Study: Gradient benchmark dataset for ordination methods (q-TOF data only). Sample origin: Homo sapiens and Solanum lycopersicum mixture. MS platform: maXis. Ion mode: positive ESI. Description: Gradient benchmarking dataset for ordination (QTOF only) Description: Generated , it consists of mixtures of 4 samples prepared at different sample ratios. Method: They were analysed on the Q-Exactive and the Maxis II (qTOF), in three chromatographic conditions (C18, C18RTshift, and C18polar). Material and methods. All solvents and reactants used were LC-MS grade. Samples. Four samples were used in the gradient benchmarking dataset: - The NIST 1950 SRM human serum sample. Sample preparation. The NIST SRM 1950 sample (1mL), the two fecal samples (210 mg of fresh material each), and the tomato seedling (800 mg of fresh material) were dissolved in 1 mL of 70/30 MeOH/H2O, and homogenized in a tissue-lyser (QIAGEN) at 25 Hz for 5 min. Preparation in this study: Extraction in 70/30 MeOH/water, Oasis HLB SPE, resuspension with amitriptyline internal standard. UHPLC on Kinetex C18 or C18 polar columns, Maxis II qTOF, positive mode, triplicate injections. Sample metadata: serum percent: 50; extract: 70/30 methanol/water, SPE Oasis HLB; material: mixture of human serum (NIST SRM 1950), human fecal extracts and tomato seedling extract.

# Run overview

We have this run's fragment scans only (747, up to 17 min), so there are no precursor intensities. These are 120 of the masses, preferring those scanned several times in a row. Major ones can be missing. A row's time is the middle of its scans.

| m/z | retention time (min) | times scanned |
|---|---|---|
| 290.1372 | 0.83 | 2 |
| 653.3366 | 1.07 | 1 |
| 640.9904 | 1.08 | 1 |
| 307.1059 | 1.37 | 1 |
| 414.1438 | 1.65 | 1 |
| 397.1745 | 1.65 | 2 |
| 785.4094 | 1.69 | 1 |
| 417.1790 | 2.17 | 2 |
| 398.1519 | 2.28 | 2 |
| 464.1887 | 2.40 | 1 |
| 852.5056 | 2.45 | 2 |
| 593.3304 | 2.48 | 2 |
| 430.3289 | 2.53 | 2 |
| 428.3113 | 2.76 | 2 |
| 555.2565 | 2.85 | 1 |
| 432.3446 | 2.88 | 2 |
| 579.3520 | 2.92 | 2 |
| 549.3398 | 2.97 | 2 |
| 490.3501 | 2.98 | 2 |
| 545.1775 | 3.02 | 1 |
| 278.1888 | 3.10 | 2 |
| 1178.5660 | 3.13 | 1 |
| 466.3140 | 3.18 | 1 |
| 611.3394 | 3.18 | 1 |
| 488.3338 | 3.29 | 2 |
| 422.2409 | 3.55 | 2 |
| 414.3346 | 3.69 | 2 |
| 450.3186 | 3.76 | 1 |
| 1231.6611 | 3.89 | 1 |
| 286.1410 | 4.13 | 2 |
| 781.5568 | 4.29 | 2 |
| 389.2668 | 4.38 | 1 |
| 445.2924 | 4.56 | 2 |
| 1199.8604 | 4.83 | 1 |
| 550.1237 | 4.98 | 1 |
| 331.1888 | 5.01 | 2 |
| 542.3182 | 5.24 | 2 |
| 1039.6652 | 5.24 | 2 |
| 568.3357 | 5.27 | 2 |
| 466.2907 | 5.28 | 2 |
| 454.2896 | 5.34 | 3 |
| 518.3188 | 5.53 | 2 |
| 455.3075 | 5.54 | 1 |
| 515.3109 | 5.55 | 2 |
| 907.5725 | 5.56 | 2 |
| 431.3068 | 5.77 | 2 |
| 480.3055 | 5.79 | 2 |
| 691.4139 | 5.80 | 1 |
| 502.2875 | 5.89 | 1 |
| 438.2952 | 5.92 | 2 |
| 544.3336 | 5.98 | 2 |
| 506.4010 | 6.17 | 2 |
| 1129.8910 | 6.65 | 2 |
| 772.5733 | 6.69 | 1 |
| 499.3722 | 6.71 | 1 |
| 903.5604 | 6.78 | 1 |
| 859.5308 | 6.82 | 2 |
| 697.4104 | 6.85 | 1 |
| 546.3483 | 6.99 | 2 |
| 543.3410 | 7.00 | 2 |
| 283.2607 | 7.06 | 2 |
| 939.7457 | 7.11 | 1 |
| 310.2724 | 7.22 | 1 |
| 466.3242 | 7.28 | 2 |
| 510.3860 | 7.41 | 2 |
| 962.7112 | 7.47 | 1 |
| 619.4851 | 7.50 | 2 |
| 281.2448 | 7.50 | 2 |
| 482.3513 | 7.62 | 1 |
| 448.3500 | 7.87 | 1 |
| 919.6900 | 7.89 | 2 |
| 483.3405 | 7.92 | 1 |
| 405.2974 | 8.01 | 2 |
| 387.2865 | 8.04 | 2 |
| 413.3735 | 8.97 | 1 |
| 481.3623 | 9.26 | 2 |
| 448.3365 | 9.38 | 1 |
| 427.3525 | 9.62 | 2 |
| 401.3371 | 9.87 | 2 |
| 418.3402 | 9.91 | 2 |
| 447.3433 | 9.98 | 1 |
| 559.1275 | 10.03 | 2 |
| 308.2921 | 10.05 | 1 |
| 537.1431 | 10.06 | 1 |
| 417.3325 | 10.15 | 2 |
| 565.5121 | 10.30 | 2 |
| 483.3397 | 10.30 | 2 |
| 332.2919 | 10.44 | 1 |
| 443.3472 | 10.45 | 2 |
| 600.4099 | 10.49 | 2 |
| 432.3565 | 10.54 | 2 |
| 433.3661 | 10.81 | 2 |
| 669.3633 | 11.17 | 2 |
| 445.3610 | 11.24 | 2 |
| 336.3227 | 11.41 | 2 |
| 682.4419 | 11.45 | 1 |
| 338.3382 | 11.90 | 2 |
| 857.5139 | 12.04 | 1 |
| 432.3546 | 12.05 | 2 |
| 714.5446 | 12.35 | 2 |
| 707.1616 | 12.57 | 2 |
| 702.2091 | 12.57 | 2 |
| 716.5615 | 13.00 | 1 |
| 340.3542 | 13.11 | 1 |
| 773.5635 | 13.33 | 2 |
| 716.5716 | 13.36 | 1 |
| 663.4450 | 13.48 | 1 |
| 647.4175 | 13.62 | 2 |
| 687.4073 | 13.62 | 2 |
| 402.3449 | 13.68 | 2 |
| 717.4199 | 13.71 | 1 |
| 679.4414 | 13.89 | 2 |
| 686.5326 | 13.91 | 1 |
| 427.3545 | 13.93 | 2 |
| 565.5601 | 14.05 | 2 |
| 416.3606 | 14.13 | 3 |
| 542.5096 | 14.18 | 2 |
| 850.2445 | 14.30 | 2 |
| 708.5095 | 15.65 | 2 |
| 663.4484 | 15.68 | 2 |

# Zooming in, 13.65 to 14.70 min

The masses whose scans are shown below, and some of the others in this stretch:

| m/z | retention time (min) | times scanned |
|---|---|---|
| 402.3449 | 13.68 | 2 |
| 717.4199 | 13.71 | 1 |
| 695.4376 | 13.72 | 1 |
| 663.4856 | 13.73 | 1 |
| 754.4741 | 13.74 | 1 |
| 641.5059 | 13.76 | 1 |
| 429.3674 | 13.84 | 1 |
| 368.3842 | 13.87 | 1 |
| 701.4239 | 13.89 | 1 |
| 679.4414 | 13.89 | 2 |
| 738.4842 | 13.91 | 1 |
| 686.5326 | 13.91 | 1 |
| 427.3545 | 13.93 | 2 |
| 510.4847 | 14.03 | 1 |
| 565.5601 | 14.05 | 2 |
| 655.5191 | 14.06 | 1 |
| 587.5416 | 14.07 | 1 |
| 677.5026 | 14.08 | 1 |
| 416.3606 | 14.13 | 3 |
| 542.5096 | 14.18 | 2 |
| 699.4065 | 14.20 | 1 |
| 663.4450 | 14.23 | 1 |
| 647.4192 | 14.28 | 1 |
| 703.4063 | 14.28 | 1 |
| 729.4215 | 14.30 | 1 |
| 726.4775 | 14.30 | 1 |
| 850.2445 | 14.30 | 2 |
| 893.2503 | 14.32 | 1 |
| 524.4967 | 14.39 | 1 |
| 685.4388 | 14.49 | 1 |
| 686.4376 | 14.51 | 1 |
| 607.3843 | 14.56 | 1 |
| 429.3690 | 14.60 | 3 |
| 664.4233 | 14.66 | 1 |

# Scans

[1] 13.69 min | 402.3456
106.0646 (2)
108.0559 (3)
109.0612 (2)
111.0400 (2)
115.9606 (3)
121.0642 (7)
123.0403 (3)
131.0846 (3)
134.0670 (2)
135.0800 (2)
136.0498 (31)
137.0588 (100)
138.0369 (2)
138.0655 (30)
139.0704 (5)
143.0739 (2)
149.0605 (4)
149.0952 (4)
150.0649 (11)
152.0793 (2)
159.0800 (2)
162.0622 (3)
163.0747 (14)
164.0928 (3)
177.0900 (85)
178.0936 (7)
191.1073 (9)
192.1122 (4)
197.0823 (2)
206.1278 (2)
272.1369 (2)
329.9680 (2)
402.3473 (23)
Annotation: Small ions: 138.0655 C6H8N3O+, 121.0642 C8H9O+. No confident formula. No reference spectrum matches.

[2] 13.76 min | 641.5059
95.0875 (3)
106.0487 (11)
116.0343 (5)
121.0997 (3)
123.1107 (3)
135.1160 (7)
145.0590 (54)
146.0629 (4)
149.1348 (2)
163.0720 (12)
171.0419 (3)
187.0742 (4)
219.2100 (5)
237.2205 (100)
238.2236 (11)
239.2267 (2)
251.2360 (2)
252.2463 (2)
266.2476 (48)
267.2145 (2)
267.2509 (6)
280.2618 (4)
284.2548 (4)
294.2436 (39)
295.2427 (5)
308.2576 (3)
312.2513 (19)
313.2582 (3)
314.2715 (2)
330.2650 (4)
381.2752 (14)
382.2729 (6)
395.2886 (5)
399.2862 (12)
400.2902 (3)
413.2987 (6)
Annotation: Likely formula C36H68N2O7 ([M+H]+, ion C36H69N2O7+). Estimated probability 0.99. Likely class: Carboxylic acids and derivatives.
Structure candidates for C36H68N2O7 [M+H]+, most likely first: Topostin D (D640), CCCCCCCCCCCCCC(CC(=O)NCC(=O)NC(CO)C(=O)O)OC(=O)CCCCCCCCCCCC(C)C 0.21; CC(C)CCCCCCCCCCCC(=O)OC(CCCCCCCCCCC(C)C)CC(=O)NCC(=O)NC(CO)C(=O)O 0.20; NAGlySer 15:0/16:0, CCCCCCCCCCCCCCC(=O)OC(CCCCCCCC)CCCCCCC(=O)NCC(=O)NC(CO)C(=O)O 0.13; none of these 0.46
Peaks: 413.2987 C22H41N2O5+; 395.2886 C22H39N2O4+; 312.2513 C18H34NO3+; 266.2476 C17H32NO+; 237.2205 C16H29O+; 219.2100 C16H27+; 135.1160 C10H15+; 116.0343 C4H6NO3+; 106.0487 C3H8NO3+

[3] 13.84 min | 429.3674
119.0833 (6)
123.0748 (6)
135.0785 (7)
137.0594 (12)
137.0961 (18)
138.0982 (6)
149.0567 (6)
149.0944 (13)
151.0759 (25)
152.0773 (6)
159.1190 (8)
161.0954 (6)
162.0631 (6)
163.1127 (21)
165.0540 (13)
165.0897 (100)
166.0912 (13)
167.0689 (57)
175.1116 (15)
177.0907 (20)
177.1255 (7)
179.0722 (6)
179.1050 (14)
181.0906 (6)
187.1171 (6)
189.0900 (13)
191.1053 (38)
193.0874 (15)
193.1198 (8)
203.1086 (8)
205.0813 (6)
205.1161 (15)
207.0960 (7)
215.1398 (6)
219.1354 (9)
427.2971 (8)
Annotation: Small ions: 137.0961 C9H13O+. Formula candidates: C24H49N2O4+, score 0.18. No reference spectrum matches.

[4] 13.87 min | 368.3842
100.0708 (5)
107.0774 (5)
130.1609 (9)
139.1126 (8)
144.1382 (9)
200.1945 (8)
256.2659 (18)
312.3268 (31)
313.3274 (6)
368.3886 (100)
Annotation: Ion formula probably C24H50NO+. This scan alone may not settle the call.

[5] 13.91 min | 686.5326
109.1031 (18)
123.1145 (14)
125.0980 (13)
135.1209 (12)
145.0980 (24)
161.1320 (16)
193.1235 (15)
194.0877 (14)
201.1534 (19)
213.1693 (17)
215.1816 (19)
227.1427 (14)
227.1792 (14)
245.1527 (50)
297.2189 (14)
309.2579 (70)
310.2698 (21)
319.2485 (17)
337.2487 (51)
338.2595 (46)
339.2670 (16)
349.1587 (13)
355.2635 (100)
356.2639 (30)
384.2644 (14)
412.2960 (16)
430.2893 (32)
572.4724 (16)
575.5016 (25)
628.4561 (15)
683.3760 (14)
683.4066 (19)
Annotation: Ion formula probably C42H72NO6+. Estimated probability 0.66.
Peaks: 628.4561 C38H62NO6+; 575.5016 C37H67O4+; 412.2960 C27H40O3+•; 384.2644 C25H36O3+•; 355.2635 C24H35O2+; 339.2670 C24H35O+; 338.2595 C24H34O+•; 319.2485 C20H33NO2+•; 309.2579 C23H33+; 297.2189 C21H29O+; 245.1527 C16H21O2+; 227.1792 C17H23+; 227.1427 C16H19O+; 161.1320 C12H17+

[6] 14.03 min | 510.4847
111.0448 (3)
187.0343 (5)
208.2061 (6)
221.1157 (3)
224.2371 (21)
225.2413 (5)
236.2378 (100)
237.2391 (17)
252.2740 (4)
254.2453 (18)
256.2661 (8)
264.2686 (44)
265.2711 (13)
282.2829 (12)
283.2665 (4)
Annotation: Composition C32H64NO3+; not identified further. This scan alone may not settle the call.

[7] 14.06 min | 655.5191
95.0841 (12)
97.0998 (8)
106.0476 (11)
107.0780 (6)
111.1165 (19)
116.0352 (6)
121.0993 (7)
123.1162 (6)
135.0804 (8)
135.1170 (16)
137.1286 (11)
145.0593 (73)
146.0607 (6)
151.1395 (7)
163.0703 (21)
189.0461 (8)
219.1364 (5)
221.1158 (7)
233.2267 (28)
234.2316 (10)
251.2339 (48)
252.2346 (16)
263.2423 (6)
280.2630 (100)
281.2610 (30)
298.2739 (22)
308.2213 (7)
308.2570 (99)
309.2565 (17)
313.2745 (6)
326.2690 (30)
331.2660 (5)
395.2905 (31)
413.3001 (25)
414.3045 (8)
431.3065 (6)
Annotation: Tentatively CC(C)CCCCCCCCCCCC(=O)OC(CCCCCCCCCCCC(C)C)CC(=O)NCC(=O)NC(CO)C(=O)O or a related isomer (C37H70N2O7, [M+H]+). Estimated probability 0.52. Likely class: Carboxylic acids and derivatives.
Structure candidates for C37H70N2O7 [M+H]+, most likely first: CC(C)CCCCCCCCCCCC(=O)OC(CCCCCCCCCCCC(C)C)CC(=O)NCC(=O)NC(CO)C(=O)O 0.49; NAGlySer 15:0/17:0, CCCCCCCCCCCCCCC(=O)OC(CCCCCCCC)CCCCCCCC(=O)NCC(=O)NC(CO)C(=O)O 0.05; none of these 0.46
Peaks: 413.3001 C22H41N2O5+; 395.2905 C22H39N2O4+; 326.2690 C19H36NO3+; 309.2565 C23H33+; 308.2570 C19H34NO2+; 308.2213 C18H30NO3+; 298.2739 C18H36NO2+; 280.2630 C18H34NO+; 221.1158 C13H17O3+; 219.1364 C14H19O2+; 163.0703 C5H11N2O4+; 145.0593 C5H9N2O3+; 135.1170 C10H15+; 135.0804 C9H11O+; 123.1162 C9H15+; 111.1165 C8H15+; 97.0998 C7H13+

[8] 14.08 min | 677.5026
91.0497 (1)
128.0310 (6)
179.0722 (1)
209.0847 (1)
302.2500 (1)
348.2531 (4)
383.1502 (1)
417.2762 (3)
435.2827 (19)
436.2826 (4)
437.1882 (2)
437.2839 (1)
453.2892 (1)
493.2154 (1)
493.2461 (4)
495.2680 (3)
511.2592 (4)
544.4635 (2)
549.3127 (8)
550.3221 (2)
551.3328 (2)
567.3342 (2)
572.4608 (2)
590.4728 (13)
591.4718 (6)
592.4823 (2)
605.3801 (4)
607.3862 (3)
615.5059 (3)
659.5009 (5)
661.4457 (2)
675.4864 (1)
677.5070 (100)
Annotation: Elutes with scan 7, and together they fit one molecule, C37H70N2O7, as [M+H]+ there and [M+Na]+ here. The ion is then C37H70N2NaO7+.
Peaks: 677.5070 C37H70N2NaO7+ precursor; 615.5059 C36H68N2NaO4+; 591.4718 C35H63N2O5+; 572.4608 C34H63NNaO4+; 435.2827 C22H40N2NaO5+; 348.2531 C21H34NO3+; 128.0310 C3H7NNaO3+; 91.0497 C2H7N2O2+

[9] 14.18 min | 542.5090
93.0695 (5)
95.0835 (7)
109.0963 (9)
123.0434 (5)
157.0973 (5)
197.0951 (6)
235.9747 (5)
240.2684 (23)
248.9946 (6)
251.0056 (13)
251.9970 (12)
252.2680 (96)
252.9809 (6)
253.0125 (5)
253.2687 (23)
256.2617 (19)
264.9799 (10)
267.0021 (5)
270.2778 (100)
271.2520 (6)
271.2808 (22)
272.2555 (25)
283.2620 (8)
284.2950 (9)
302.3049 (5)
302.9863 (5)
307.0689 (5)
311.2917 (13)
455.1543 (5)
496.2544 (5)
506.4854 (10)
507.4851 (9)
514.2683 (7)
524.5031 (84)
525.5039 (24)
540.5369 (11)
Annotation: Likely formula C33H67NO4 ([M+H]+, ion C33H68NO4+). Estimated probability 0.93.
Peaks: 524.5031 C33H66NO3+; 311.2917 C20H39O2+; 302.3049 C18H40NO2+; 284.2950 C18H38NO+; 283.2620 C18H35O2+; 270.2778 C17H36NO+; 256.2617 C16H34NO+; 252.2680 C17H34N+; 240.2684 C16H34N+; 123.0434 C7H7O2+; 93.0695 C7H9+

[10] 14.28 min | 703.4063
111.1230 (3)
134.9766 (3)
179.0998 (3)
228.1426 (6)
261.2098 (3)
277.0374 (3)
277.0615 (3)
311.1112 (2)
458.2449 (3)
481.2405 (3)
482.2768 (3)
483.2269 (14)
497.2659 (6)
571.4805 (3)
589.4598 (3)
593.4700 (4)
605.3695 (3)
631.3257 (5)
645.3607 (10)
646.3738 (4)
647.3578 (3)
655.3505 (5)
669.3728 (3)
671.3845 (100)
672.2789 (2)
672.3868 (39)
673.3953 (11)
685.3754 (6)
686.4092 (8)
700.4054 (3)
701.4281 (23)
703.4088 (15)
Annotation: Mass differences fit CH2O to 673.3953, CH4O to 671.3845. No confident formula. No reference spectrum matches.

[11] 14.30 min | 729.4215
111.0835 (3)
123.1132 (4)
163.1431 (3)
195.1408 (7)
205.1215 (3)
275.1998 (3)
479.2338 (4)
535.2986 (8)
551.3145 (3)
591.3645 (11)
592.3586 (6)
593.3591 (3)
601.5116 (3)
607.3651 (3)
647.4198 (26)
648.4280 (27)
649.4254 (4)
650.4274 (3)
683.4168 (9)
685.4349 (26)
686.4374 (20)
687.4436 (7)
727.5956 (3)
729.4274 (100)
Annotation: Mass differences fit CO2 to 685.4349, CH2O2 to 683.4168. Small ions: 163.1431 C7H19N2O2+. No confident formula. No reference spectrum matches.

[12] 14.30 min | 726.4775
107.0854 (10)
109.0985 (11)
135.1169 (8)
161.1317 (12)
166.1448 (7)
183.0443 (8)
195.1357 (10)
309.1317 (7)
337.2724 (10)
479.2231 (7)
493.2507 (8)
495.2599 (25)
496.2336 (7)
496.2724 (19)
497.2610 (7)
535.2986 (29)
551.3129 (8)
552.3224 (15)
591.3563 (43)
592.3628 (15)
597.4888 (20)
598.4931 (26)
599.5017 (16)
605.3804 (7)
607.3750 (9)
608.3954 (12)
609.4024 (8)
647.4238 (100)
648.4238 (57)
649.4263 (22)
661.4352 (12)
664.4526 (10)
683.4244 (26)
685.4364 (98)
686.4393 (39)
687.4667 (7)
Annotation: Small ions: 161.1317 C12H17+, 135.1169 C10H15+, 107.0854 C8H11+. No confident formula. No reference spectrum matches.

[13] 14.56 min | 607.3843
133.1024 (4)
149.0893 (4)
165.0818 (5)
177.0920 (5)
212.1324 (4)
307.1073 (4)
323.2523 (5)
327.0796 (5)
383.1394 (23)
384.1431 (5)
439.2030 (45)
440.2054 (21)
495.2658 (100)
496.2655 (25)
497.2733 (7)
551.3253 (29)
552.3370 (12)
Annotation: Likely formula C38H55O4P ([M+H]+, ion C38H56O4P+). Estimated probability 0.84. Likely class: Organic phosphoric acids and derivatives.
Structure candidates for C38H55O4P [M+H]+, most likely first: CC(C)(C)c1ccc(OP(=O)(Oc2ccc(C(C)(C)C)cc2C(C)(C)C)Oc2ccc(C(C)(C)C)cc2C(C)(C)C)cc1 (in silico) 0.20; none of these 0.80
Peaks: 551.3253 C34H48O4P+; 495.2658 C30H40O4P+; 439.2030 C26H32O4P+; 383.1394 C22H24O4P+; 307.1073 C16H20O4P+

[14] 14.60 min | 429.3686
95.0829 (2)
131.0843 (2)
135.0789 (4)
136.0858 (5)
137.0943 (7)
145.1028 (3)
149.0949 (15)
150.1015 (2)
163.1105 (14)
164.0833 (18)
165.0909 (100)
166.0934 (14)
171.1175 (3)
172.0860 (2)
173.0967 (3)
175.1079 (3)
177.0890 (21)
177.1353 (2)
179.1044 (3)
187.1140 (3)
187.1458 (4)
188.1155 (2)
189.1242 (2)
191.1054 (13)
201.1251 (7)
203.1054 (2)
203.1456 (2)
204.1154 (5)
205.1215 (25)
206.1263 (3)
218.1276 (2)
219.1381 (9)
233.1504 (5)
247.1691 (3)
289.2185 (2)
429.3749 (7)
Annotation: Likely formula C29H48O2 ([M+H]+, ion C29H49O2+). Estimated probability 0.73. Likely class: Prenol lipids.
Peaks: 429.3749 C29H49O2+ precursor; 219.1381 C14H19O2+; 205.1215 C13H17O2+; 191.1054 C12H15O2+; 165.0909 C10H13O2+; 164.0833 C10H12O2+•; 163.1105 C11H15O+; 149.0949 C10H13O+

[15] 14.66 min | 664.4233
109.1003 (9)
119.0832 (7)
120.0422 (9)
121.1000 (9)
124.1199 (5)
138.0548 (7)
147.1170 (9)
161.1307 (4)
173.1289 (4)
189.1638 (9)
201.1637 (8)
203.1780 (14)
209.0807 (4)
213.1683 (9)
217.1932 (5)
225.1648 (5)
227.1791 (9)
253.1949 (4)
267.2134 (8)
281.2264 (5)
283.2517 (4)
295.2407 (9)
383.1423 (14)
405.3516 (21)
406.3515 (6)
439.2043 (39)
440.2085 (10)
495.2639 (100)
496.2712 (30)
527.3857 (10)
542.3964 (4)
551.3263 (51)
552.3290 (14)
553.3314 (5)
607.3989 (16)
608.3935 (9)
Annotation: Small ions: 147.1170 C11H15+, 138.0548 C7H8NO2+, 121.1000 C9H13+, 109.1003 C8H13+. No confident formula. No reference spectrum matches.

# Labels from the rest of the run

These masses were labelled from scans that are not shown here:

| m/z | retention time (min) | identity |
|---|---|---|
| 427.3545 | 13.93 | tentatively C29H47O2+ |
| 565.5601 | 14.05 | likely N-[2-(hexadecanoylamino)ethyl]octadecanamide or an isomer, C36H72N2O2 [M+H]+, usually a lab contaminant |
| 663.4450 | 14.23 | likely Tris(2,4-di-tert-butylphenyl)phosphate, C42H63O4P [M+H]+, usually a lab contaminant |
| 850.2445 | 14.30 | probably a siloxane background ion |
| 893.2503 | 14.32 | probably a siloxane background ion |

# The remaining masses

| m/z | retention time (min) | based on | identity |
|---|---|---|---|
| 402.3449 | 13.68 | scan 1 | unlabelled |
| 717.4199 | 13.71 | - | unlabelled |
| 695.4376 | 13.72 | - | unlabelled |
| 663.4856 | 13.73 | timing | probably [M+Na]+ of the molecule that gives 641.5059 (C36H68N2O7) |
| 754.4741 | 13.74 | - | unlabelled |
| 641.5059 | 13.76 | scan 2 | probably C36H68N2O7 [M+H]+ |
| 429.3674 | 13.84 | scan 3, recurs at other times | unlabelled (perhaps background, or a peak's tail) |
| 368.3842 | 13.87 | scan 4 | tentatively C24H50NO+ |
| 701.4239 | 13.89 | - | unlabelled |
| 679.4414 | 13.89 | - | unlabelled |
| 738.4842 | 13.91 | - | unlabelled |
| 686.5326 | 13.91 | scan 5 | tentatively C42H72NO6+ |
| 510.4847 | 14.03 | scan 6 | probably C32H64NO3+ |
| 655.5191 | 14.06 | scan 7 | tentatively CC(C)CCCCCCCCCCCC(=O)OC(CCCCCCCCCCCC(C)C)CC(=O)NCC(=O)NC(CO)C(=O)O or an isomer, C37H70N2O7 [M+H]+ |
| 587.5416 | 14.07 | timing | probably [M+Na]+ of the molecule that gives 565.5601 (likely N-[2-(hexadecanoylamino)ethyl]octadecanamide or an isomer), usually a lab contaminant |
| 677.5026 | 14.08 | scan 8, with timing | probably [M+Na]+ of the molecule that gives 655.5191 (C37H70N2O7) |
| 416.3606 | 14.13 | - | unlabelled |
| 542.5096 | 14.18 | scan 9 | probably C33H67NO4 [M+H]+ |
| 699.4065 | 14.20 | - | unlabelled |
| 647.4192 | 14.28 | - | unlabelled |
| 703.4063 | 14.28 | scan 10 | unlabelled |
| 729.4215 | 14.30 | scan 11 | unlabelled |
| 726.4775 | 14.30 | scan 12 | unlabelled |
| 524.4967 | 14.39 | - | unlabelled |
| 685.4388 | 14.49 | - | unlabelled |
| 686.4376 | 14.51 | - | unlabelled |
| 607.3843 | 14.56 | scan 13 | probably C38H55O4P [M+H]+ |
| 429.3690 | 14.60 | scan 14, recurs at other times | probably C29H48O2 [M+H]+ (perhaps background, or a peak's tail) |
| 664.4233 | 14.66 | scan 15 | unlabelled |

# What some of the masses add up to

- At 13.76 min, 2 masses probably come from one molecule, C36H68N2O7: 641.5059 [M+H]+ and 663.4856 [M+Na]+.
- At 14.05 min, 2 masses probably come from one molecule, likely N-[2-(hexadecanoylamino)ethyl]octadecanamide or an isomer (C36H72N2O2), usually a lab contaminant: 565.5601 [M+H]+ and 587.5416 [M+Na]+.
- At 14.06 min, 2 masses probably come from one molecule, tentatively CC(C)CCCCCCCCCCCC(=O)OC(CCCCCCCCCCCC(C)C)CC(=O)NCC(=O)NC(CO)C(=O)O or an isomer (C37H70N2O7): 655.5191 [M+H]+ and 677.5026 [M+Na]+.